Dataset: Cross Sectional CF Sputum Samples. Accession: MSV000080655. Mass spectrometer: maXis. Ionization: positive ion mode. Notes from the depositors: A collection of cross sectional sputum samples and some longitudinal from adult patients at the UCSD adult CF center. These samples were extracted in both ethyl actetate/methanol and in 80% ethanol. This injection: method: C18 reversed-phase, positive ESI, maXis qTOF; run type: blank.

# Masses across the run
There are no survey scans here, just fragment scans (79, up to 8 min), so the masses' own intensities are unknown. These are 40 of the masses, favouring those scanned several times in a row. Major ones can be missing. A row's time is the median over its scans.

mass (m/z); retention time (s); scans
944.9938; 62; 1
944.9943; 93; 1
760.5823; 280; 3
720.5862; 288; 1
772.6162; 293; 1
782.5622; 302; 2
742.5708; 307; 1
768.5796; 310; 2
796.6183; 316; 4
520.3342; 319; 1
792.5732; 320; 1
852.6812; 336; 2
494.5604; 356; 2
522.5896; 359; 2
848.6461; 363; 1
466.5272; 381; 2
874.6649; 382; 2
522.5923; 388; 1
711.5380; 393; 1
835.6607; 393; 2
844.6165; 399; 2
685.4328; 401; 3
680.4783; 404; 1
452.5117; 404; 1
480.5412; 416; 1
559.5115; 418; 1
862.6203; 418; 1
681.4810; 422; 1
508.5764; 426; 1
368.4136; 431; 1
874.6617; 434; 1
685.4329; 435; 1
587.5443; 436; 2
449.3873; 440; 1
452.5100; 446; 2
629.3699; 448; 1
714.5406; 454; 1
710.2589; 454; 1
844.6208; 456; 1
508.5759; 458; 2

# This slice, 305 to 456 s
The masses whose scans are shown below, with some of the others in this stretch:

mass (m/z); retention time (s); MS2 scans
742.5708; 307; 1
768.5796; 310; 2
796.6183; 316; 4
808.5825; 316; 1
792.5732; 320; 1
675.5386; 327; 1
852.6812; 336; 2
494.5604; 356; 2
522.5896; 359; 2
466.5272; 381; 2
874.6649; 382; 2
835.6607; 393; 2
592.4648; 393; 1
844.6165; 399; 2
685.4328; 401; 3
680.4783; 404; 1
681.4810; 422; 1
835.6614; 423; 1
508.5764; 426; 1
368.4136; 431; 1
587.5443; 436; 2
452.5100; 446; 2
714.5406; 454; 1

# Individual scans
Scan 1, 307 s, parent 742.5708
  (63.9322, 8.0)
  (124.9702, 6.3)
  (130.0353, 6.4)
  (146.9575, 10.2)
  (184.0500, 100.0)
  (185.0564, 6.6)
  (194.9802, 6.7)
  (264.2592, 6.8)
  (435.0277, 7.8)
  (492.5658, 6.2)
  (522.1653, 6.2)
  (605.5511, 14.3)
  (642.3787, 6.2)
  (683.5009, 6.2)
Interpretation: Tentative composition C40H82NNaO7P+. This ion alone may not settle the call.
Peaks:
  683.5009 C37H73NaO7P+

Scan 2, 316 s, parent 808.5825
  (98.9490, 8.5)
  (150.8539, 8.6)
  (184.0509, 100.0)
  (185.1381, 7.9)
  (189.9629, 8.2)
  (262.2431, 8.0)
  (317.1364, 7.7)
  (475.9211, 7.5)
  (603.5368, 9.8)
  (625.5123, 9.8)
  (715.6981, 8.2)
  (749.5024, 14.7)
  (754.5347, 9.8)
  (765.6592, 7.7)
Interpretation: Tentatively the lipid PC O-36:3;O (C44H84NO8P, [M+Na]+).
Peaks:
  603.5368 C39H71O4+

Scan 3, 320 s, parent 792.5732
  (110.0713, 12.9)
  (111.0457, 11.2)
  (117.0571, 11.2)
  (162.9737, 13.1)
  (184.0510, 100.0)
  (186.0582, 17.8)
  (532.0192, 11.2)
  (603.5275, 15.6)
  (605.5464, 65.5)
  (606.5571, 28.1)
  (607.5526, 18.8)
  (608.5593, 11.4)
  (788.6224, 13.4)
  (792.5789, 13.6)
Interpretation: Tentative composition C42H83NO10P+.
Peaks:
  162.9737 C3HNO7+•
  605.5464 C39H73O4+
  606.5571 C35H77NO4P+
  608.5593 C38H74NO4+
  792.5789 precursor

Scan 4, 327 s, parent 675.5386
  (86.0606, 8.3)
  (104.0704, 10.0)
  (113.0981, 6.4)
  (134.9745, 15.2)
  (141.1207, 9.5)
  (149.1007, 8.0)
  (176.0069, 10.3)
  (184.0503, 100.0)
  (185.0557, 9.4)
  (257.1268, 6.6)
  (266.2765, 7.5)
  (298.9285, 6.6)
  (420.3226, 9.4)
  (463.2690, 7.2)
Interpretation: Unassigned.

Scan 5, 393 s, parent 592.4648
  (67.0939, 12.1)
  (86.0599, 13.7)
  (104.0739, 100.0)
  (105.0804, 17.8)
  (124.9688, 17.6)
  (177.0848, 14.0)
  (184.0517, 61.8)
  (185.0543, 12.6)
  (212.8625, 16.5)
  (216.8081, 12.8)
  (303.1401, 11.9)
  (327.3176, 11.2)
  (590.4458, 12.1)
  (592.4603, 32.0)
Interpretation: Unassigned.

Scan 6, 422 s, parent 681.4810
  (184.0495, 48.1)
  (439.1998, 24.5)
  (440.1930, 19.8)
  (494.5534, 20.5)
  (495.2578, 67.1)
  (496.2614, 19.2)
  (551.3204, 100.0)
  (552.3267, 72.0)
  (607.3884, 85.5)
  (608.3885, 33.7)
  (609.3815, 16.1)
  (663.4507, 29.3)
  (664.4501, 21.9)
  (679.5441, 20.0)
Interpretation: Tentative composition C42H67NO4P+. The selected precursor is its M+1 isotope peak.

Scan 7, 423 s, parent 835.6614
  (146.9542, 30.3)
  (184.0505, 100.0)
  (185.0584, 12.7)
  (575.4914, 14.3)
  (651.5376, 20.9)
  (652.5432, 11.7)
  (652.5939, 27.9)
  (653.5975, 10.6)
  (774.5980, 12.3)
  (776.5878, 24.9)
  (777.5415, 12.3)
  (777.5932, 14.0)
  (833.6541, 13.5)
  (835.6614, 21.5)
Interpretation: Losses from the precursor: C3H9N to 776.5878.

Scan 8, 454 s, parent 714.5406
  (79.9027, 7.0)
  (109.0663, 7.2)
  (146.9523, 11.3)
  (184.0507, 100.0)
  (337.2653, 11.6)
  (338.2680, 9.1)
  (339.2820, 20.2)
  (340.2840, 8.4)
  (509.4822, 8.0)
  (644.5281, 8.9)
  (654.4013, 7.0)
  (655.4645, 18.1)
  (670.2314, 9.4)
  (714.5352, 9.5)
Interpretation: Losses from the precursor: C3H9N to 655.4645.

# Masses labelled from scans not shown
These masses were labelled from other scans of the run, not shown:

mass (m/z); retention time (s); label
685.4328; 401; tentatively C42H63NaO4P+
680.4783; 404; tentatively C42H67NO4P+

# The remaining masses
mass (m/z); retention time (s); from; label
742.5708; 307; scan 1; tentatively C40H82NNaO7P+
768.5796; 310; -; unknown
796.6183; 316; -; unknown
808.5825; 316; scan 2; tentatively PC O-36:3;O, C44H84NO8P [M+Na]+
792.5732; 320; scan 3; tentatively C42H83NO10P+
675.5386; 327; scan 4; unknown
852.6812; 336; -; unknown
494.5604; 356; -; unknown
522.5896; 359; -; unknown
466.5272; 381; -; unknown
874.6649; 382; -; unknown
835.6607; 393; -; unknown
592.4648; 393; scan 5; unknown
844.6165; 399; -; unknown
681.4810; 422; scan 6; perhaps an isotope peak of C42H67NO4P+
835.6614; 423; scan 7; unknown
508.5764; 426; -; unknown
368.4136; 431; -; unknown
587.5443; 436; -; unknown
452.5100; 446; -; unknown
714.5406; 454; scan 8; unknown